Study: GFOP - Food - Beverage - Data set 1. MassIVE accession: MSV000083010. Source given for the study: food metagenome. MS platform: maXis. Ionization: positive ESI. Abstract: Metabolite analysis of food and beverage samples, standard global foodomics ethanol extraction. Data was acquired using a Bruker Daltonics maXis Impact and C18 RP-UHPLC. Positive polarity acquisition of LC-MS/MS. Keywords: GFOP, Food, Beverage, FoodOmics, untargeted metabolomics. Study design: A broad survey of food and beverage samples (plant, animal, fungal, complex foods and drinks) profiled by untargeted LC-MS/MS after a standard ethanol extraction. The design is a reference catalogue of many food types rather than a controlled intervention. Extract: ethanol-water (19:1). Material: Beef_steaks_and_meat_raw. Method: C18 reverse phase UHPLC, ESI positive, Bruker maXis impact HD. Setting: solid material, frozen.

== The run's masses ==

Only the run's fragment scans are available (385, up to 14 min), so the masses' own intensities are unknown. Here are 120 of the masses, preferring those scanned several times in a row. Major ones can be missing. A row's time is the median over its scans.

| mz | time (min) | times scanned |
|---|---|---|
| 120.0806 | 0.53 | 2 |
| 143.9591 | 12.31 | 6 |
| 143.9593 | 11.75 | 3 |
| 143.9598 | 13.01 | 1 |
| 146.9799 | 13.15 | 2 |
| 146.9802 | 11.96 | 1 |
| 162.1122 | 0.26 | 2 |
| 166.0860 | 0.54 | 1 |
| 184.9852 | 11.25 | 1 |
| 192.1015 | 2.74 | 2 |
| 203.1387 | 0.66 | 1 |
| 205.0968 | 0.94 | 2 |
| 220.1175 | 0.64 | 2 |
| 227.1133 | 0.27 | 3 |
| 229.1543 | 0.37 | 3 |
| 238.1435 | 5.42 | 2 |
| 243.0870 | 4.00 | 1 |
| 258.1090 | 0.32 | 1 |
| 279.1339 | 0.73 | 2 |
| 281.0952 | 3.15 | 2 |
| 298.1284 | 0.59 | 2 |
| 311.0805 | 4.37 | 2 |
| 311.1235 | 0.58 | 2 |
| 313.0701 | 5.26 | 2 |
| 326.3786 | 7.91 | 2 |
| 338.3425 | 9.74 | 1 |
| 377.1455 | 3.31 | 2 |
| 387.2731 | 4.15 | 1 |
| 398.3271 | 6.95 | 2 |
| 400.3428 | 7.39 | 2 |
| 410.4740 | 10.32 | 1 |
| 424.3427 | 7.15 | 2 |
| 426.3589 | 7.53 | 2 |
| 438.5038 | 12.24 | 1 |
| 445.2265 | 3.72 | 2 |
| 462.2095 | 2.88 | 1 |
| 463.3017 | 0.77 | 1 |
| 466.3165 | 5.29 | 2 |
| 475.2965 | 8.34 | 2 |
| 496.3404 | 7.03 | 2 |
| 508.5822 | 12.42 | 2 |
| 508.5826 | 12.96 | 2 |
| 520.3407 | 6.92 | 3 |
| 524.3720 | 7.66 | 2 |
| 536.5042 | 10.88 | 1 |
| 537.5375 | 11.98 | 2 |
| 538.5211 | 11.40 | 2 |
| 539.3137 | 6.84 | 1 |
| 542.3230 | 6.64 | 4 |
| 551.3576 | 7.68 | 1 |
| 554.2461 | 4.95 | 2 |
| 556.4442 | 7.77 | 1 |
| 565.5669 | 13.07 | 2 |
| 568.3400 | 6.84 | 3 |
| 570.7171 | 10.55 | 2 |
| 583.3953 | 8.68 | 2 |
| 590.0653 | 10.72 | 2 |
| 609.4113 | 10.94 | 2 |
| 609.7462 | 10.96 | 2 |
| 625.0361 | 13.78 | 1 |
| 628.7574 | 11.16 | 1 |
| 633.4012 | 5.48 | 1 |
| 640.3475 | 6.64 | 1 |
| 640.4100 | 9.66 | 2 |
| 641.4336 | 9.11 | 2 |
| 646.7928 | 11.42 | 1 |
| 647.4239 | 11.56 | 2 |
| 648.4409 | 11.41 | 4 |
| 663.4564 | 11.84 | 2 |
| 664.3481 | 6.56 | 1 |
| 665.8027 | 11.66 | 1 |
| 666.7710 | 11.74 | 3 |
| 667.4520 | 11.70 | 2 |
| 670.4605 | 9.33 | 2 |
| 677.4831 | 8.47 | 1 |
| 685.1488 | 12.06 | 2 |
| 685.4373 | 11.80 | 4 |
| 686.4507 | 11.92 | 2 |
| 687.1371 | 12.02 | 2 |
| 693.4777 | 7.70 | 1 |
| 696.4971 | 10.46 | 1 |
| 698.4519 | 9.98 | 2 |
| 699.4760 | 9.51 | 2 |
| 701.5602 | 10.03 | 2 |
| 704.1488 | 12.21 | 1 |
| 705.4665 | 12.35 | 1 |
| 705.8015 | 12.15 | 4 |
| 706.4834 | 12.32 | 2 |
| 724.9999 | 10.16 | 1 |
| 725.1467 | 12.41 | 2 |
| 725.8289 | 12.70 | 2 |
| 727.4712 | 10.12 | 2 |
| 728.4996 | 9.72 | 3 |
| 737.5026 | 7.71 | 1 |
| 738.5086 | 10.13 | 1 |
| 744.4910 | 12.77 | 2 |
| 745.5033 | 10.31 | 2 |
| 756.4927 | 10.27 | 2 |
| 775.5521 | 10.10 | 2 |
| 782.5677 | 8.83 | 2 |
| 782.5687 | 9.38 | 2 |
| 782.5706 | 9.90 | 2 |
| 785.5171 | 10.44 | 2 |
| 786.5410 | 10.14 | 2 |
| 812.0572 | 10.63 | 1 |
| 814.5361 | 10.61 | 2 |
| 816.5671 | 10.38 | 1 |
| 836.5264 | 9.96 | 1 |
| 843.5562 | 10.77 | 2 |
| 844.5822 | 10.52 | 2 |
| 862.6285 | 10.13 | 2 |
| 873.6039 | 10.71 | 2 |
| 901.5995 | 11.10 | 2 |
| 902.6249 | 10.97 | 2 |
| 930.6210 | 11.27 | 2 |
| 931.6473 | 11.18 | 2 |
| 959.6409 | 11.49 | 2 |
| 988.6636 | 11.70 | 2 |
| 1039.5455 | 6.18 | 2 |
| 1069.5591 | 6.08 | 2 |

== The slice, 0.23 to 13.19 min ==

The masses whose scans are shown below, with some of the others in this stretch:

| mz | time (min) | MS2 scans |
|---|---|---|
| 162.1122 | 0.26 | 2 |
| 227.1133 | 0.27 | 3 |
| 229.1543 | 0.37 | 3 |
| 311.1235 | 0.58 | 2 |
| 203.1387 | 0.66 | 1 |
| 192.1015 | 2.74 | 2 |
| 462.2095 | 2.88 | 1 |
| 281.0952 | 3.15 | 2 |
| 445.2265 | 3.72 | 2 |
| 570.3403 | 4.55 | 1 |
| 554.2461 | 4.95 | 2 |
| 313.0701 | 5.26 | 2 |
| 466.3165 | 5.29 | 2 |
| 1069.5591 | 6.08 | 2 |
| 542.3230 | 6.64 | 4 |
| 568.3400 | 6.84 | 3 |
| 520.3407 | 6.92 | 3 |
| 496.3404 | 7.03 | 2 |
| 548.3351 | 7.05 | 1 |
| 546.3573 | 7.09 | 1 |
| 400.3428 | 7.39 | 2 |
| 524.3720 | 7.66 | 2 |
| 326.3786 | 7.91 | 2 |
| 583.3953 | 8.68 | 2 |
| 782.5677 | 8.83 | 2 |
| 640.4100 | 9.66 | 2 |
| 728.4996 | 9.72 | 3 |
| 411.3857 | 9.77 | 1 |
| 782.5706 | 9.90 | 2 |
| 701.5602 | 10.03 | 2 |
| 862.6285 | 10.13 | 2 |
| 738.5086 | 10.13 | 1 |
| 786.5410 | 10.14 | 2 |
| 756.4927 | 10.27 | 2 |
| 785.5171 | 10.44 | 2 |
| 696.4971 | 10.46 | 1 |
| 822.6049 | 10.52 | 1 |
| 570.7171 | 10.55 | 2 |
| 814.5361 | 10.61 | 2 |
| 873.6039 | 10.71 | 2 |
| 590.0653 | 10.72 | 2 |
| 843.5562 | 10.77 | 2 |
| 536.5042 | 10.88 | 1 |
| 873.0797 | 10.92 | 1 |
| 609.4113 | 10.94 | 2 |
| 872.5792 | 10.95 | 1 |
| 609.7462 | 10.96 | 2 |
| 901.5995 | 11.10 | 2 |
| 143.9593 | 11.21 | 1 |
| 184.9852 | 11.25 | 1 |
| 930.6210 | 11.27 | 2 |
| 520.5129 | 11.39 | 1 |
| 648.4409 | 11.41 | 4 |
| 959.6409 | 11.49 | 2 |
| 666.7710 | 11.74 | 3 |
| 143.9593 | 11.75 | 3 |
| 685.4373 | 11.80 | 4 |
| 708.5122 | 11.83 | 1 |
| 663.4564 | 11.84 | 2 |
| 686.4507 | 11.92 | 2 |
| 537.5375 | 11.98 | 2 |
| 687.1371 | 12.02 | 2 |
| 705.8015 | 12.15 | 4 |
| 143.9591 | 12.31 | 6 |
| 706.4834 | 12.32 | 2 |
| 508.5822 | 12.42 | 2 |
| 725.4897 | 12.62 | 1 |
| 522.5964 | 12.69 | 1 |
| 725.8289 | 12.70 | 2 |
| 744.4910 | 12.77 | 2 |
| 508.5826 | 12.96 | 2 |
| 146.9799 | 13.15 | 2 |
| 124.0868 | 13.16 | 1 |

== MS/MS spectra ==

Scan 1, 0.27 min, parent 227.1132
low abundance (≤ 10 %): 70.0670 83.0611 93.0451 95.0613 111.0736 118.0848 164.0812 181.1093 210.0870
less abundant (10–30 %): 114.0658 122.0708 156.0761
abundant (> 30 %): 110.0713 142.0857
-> [M+H]+ of C9H14N4O3. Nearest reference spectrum Carnosine, NCCC(O)=NC(Cc1cnc[nH]1)C(=O)O; the fit is partial, so an isomer is as likely. Class: Organic acids and derivatives / Peptidomimetics.
Assigned peaks:
- 210.0870 C9H12N3O3+ (NH3 lost)
- 181.1093 C8H13N4O+ (CH2O2 lost)
- 164.0812 C8H10N3O+ (CH5NO2 lost)
- 156.0761 C6H10N3O2+ (C3H5NO lost)
- 122.0708 C6H8N3+
- 110.0713 C5H8N3+
- 95.0613 C5H7N2+
- 93.0451 C5H5N2+
- 83.0611 C4H7N2+

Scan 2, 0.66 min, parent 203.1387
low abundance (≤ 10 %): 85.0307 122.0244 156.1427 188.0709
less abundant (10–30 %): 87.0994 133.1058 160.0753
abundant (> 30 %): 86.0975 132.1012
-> Likely formula C9H18N2O3 ([M+H]+, ion C9H19N2O3+). (p = 0.80). Likely class: Carboxylic acids and derivatives. This scan alone may not settle the call.
Chance of each structure for C9H18N2O3 [M+H]+:
- H-Beta-Ala-Leu-OH, CC(C)CC(NC(=O)CCN)C(=O)O (0.12)
- Ala-Ile, CCC(C)C(NC(=O)C(C)N)C(=O)O (0.10)
- Ala-Leu, CC(C)CC(NC(=O)C(C)N)C(=O)O (0.09)
- other (0.69)
Assigned peaks:
- 132.1012 C6H14NO2+ (C3H5NO lost)
- 86.0975 C5H12N+

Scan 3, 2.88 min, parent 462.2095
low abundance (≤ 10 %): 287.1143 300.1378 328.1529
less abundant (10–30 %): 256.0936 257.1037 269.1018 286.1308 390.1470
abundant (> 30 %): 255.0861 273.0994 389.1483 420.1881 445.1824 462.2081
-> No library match. Formula: undetermined. Losses from the precursor: NH3 to 445.1824.

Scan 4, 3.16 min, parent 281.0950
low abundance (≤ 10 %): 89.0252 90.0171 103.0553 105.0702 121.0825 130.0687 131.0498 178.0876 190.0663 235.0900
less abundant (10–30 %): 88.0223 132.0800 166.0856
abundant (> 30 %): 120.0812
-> [M+H]+ of C13H16N2O3S; probably 3-phenyl-2-(1,3-thiazolidine-4-carbonylamino)propanoic acid, O=C(O)C(Cc1ccccc1)NC(=O)C1CSCN1 or a near isomer. (p = 0.72). Likely class: Carboxylic acids and derivatives.
Assigned peaks:
- 235.0900 C12H15N2OS+ (CH2O2 lost)
- 178.0876 C10H12NO2+
- 166.0856 C9H12NO2+
- 132.0800 C9H10N+
- 120.0812 C8H10N+
- 103.0553 C8H7+
- 88.0223 C3H6NS+

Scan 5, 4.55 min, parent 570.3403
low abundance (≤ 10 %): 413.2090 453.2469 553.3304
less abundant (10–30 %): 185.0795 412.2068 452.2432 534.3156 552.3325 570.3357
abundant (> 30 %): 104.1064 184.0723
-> A weak lead: LPC 18:1;O3, C26H52NO10P, [M+H]+. (p = 0.91).
Assigned peaks:
- 570.3357 C26H53NO10P+ (precursor)
- 552.3325 C26H51NO9P+ (H2O lost)
- 534.3156 C26H49NO8P+ (2 H2O lost)
- 452.2432 C20H39NO8P+
- 412.2068 C17H35NO8P+
- 185.0795 C9H13O4+
- 184.0723 C5H15NO4P+
- 104.1064 C5H14NO+

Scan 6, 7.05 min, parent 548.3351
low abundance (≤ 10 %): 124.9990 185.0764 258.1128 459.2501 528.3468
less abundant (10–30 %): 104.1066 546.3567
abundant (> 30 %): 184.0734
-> Best ion formula, uncertain: C27H51NO8P+.
Assigned peaks:
- 184.0734 C5H15NO4P+
- 104.1066 C5H14NO+

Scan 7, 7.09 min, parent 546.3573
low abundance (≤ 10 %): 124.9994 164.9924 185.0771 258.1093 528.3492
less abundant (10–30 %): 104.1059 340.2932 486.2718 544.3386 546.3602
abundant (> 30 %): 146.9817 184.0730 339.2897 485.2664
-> Likely formula C28H52NO7P ([M+H]+, ion C28H53NO7P+). (p = 0.84). Likely class: Glycerophospholipids.
Assigned peaks:
- 546.3602 C28H53NO7P+ (precursor)
- 528.3492 C28H51NO6P+ (H2O lost)
- 339.2897 C21H39O3+
- 258.1093 C8H21NO6P+
- 184.0730 C5H15NO4P+
- 124.9994 C2H6O4P+
- 104.1059 C5H14NO+

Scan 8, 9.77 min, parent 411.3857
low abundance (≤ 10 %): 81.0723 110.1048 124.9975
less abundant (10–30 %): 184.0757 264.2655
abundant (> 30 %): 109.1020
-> Best ion formula, uncertain: C26H51O3+. This scan alone may not settle the call. (p = 0.86).
Chance of each structure for C26H50O3 [M+H]+:
- 4-(oxolan-2-yl)butan-2-yl octadecanoate, CCCCCCCCCCCCCCCCCC(=O)OC(C)CCC1CCCO1 (0.15)
- 6-(oxiran-2-yl)hexyl octadecanoate, CCCCCCCCCCCCCCCCCC(=O)OCCCCCCC1CO1 (0.06)
- octyl (Z,12R)-12-hydroxyoctadec-9-enoate, CCCCCCCCOC(=O)CCCCCCCC=CCC(O)CCCCCC (0.05)
- other (0.74)
Assigned peaks:
- 109.1020 C8H13+

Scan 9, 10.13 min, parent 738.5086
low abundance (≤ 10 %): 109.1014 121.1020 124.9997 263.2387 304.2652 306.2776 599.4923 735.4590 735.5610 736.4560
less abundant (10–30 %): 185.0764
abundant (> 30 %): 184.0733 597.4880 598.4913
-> The ion is C41H73NO8P+. (p = 1.00). Likely class: Glycerophospholipids.
Assigned peaks:
- 597.4880 C39H65O4+
- 306.2776 C20H36NO+
- 184.0733 C5H15NO4P+
- 124.9997 C2H6O4P+
- 121.1020 C9H13+
- 109.1014 C8H13+

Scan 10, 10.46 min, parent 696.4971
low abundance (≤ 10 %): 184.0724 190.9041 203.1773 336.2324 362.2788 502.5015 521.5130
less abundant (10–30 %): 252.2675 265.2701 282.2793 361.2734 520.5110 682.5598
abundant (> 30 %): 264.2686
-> Best ion formula, uncertain: C39H71NO7P+. (p = 0.68). Likely class: Glycerophospholipids.
Assigned peaks:
- 520.5110 C34H66NO2+
- 502.5015 C34H64NO+
- 361.2734 C23H37O3+
- 282.2793 C18H36NO+
- 264.2686 C18H34N+
- 252.2675 C17H34N+
- 184.0724 C5H15NO4P+

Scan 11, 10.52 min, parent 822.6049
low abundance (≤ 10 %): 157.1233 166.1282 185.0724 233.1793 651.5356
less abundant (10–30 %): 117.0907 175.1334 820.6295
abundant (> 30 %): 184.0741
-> The ion is best explained as C47H85NO8P+.
Assigned peaks:
- 175.1334 C9H19O3+
- 157.1233 C9H17O2+
- 117.0907 C6H13O2+

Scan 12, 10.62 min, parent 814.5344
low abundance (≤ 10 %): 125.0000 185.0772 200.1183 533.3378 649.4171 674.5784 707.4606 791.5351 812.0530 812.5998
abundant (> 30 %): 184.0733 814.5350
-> Best ion formula, uncertain: C45H78NNaO8P+. (p = 0.88) Likely class: Glycerophospholipids. This ion alone may not settle the call.

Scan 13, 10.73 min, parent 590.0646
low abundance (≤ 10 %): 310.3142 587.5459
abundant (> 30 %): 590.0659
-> Reads as inorganic or metal-containing ion. This scan alone may not settle the call. (p = 0.75)

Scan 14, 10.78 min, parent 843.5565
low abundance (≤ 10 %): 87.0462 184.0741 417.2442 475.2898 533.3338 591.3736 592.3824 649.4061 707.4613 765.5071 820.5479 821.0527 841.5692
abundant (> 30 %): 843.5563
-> Best ion formula, uncertain: C46H81N2NaO8P+. This ion alone may not settle the call. (p = 0.67)

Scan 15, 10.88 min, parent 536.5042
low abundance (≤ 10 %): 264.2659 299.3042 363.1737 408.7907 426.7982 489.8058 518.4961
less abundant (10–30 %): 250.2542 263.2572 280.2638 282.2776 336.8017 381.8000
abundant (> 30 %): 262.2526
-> Likely formula C34H65NO3 ([M+H]+, ion C34H66NO3+). (p = 0.97). Likely class: Sphingolipids.
Assigned peaks:
- 518.4961 C34H64NO2+ (H2O lost)
- 282.2776 C18H36NO+
- 280.2638 C18H34NO+
- 262.2526 C18H32N+
- 250.2542 C17H32N+

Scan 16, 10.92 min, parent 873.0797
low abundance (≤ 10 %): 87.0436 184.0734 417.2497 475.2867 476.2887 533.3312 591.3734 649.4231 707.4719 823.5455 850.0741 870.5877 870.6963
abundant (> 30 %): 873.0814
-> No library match. Formula: undetermined. Fragments with one fitting formula: 87.0436 C4H7O2+.

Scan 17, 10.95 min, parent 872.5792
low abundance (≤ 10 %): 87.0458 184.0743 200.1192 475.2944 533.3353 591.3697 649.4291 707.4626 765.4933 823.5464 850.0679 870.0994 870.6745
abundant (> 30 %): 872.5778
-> Likely formula C50H82NO9P ([M+H]+, ion C50H83NO9P+). (p = 0.73).
Assigned peaks:
- 872.5778 C50H83NO9P+ (precursor)
- 533.3353 C31H50O5P+
- 475.2944 C28H44O4P+

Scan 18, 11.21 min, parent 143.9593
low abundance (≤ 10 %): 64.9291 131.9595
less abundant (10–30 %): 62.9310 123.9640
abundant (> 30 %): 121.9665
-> Reads as inorganic or metal-containing ion. (p = 0.80)

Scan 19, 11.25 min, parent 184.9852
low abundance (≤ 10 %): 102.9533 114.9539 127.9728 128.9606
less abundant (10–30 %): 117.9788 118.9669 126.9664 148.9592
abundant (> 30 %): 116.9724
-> Reads as inorganic or metal-containing ion. (p = 0.80)

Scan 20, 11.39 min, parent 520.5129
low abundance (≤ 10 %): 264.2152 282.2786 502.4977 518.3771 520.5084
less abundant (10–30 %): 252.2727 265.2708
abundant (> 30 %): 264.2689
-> Lipid Cer 18:1;O2/16:0 (C34H67NO3, [M+H-H2O]+), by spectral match. Compound class: ceramide.
Assigned peaks:
- 520.5084 C34H66NO2+ (precursor)
- 502.4977 C34H64NO+ (H2O lost)
- 282.2786 C18H36NO+
- 264.2689 C18H34N+

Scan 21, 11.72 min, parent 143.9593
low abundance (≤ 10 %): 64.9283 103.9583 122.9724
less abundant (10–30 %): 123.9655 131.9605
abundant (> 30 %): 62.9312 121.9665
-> Reads as inorganic or metal-containing ion. (p = 0.80)

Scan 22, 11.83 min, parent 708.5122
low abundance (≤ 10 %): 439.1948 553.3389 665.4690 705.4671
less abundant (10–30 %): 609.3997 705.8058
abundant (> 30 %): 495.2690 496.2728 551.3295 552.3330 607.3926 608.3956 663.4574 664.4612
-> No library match. Formula candidates: C37H75NO9P+ 0.10. Losses from the precursor: C2H7N to 663.4574.

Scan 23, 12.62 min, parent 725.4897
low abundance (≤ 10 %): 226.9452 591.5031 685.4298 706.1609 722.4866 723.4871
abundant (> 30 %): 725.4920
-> Best ion formula, uncertain: C39H73NaO8P+. The selected precursor is its M+2 isotope peak.

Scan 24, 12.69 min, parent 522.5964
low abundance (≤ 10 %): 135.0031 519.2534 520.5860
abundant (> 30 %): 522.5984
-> The ion is C36H76N+. This scan alone may not settle the call.

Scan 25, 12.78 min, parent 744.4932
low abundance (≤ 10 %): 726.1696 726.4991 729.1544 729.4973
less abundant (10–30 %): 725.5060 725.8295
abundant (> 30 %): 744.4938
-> The ion is C41H72NNaO7P+. This ion alone may not settle the call.

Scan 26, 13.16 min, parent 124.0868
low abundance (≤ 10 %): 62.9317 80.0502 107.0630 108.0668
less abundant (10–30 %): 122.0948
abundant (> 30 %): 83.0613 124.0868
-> The ion is C6H10N3+. (p = 1.00). Likely class: Diazines.
Assigned peaks:
- 124.0868 C6H10N3+ (precursor)
- 83.0613 C4H7N2+ (C2H3N lost)
- 80.0502 C5H6N+ (CH4N2 lost)

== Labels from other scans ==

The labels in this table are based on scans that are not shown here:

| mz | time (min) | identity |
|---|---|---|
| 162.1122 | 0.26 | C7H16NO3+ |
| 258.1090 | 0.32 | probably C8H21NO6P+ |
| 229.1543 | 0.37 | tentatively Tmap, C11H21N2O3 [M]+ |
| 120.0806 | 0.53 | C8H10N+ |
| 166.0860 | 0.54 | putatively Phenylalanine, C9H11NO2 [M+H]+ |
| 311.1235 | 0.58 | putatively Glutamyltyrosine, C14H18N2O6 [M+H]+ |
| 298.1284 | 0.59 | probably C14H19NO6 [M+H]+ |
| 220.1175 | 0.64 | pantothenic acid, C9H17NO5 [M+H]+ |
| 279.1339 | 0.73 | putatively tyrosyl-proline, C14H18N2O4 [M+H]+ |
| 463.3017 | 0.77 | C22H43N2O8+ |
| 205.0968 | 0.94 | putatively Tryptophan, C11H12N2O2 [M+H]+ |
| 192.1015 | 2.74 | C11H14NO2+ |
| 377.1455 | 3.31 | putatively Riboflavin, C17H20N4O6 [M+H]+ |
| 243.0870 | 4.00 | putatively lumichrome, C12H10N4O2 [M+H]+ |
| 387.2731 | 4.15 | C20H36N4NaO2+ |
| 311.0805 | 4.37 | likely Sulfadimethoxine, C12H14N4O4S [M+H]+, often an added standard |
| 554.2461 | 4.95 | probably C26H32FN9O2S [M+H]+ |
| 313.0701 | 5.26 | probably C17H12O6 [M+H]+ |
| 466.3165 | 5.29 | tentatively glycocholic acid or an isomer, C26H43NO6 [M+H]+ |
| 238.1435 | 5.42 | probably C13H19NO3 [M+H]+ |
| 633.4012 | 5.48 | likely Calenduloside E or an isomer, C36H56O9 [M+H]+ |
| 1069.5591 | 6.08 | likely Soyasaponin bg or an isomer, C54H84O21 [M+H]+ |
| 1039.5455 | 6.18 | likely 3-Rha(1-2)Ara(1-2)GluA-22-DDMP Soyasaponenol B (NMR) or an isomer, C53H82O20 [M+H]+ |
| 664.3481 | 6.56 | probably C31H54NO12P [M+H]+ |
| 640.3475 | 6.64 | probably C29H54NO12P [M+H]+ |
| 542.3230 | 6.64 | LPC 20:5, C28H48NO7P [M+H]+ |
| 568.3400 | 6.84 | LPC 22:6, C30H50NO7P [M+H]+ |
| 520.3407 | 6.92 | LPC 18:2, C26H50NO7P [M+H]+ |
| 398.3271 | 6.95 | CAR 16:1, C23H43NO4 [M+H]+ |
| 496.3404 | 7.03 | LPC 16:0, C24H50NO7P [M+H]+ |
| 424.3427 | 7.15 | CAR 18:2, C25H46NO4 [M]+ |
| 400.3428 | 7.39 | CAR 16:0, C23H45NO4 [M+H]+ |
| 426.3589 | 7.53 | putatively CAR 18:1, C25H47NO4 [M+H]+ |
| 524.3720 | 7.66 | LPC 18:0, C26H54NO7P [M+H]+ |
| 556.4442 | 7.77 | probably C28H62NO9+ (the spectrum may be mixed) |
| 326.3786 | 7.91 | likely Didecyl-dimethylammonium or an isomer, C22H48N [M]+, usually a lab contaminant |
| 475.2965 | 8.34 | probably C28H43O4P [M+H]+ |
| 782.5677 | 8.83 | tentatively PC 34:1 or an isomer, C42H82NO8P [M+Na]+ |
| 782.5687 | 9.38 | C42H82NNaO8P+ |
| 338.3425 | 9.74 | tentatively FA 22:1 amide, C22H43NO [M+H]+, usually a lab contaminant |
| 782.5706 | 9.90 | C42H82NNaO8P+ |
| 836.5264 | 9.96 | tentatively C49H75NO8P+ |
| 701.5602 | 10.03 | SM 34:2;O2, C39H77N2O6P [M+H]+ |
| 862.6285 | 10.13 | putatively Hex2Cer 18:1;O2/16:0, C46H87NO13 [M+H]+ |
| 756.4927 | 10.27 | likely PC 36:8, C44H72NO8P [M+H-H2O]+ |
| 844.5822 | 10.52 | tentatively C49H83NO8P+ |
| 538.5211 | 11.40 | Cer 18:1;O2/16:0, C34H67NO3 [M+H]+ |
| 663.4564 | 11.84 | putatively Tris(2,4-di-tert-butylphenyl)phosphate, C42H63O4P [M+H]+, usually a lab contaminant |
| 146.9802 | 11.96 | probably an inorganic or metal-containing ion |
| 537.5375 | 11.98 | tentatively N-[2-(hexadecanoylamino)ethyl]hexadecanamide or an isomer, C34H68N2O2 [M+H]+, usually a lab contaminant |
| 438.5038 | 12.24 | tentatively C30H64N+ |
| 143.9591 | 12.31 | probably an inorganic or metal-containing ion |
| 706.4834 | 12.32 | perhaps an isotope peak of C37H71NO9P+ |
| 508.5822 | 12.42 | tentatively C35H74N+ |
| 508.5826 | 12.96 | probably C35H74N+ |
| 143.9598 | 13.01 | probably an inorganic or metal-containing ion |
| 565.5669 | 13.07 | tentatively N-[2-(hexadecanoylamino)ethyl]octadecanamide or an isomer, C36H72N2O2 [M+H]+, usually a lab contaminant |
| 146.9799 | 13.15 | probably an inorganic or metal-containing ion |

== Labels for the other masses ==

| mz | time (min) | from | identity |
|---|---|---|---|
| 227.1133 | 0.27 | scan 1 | tentatively Carnosine or an isomer, C9H14N4O3 [M+H]+ |
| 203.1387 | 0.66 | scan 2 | probably C9H18N2O3 [M+H]+ |
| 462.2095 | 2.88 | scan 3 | not assigned |
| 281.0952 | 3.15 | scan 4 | likely 3-phenyl-2-(1,3-thiazolidine-4-carbonylamino)propanoic acid or an isomer, C13H16N2O3S [M+H]+ |
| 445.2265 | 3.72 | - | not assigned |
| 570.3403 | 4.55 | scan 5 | tentatively LPC 18:1;O3, C26H52NO10P [M+H]+ |
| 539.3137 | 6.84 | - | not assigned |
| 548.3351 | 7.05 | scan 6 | tentatively C27H51NO8P+ |
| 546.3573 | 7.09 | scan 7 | probably C28H52NO7P [M+H]+ |
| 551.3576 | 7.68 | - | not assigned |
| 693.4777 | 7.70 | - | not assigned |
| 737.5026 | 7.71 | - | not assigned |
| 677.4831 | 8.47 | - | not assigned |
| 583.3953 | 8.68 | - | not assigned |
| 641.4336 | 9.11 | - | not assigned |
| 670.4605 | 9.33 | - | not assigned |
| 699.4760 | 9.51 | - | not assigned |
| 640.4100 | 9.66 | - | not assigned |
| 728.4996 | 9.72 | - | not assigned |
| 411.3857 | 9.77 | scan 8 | tentatively C26H51O3+ |
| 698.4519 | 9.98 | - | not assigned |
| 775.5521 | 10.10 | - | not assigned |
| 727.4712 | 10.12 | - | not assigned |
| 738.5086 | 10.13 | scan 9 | C41H73NO8P+ |
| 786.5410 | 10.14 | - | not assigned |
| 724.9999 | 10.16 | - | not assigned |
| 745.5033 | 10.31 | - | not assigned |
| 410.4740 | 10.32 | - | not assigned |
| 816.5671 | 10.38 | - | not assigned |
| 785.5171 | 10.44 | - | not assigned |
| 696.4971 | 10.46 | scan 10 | tentatively C39H71NO7P+ |
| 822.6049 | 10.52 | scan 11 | C47H85NO8P+ |
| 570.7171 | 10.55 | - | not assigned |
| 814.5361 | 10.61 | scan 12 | tentatively C45H78NNaO8P+ |
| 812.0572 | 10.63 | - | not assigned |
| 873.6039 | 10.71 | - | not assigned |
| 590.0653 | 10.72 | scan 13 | probably an inorganic or metal-containing ion |
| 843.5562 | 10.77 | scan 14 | tentatively C46H81N2NaO8P+ |
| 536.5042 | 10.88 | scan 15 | probably C34H65NO3 [M+H]+ |
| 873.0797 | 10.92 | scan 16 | not assigned |
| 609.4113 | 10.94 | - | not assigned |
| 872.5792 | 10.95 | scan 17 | probably C50H82NO9P [M+H]+ |
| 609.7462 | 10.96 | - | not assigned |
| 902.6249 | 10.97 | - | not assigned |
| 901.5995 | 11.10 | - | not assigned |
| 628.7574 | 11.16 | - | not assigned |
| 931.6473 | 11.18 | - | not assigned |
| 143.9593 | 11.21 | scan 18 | probably an inorganic or metal-containing ion |
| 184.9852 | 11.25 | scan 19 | probably an inorganic or metal-containing ion |
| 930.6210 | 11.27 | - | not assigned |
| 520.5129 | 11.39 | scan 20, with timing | probably [M+H-H2O]+ of the molecule that gives 538.5211 (Cer 18:1;O2/16:0) |
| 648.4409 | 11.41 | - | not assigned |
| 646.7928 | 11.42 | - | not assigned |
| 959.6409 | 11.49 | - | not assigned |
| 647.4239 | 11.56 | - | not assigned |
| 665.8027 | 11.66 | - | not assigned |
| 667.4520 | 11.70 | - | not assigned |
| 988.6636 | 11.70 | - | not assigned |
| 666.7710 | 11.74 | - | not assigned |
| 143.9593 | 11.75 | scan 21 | probably an inorganic or metal-containing ion |
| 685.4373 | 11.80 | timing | probably [M+Na]+ of the molecule that gives 663.4564 (putatively Tris(2,4-di-tert-butylphenyl)phosphate), usually a lab contaminant |
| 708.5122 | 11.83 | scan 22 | not assigned |
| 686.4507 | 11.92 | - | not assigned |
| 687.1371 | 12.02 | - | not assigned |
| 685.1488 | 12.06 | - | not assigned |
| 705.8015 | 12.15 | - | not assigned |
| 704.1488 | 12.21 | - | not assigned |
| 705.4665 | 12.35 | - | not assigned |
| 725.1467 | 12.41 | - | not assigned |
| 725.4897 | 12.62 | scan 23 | perhaps an isotope peak of C39H73NaO8P+ |
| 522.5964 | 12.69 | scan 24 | probably C36H76N+ |
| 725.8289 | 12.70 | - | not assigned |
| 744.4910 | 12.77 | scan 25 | probably C41H72NNaO7P+ |
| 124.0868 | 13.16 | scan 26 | C6H10N3+ |
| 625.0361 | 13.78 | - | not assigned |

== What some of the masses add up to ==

- At 11.40 min, 2 masses probably come from one molecule, Cer 18:1;O2/16:0 (C34H67NO3): 538.5211 [M+H]+ and 520.5129 [M+H-H2O]+.
- At 11.84 min, 2 masses probably come from one molecule, putatively Tris(2,4-di-tert-butylphenyl)phosphate (C42H63O4P), usually a lab contaminant: 663.4564 [M+H]+ and 685.4373 [M+Na]+.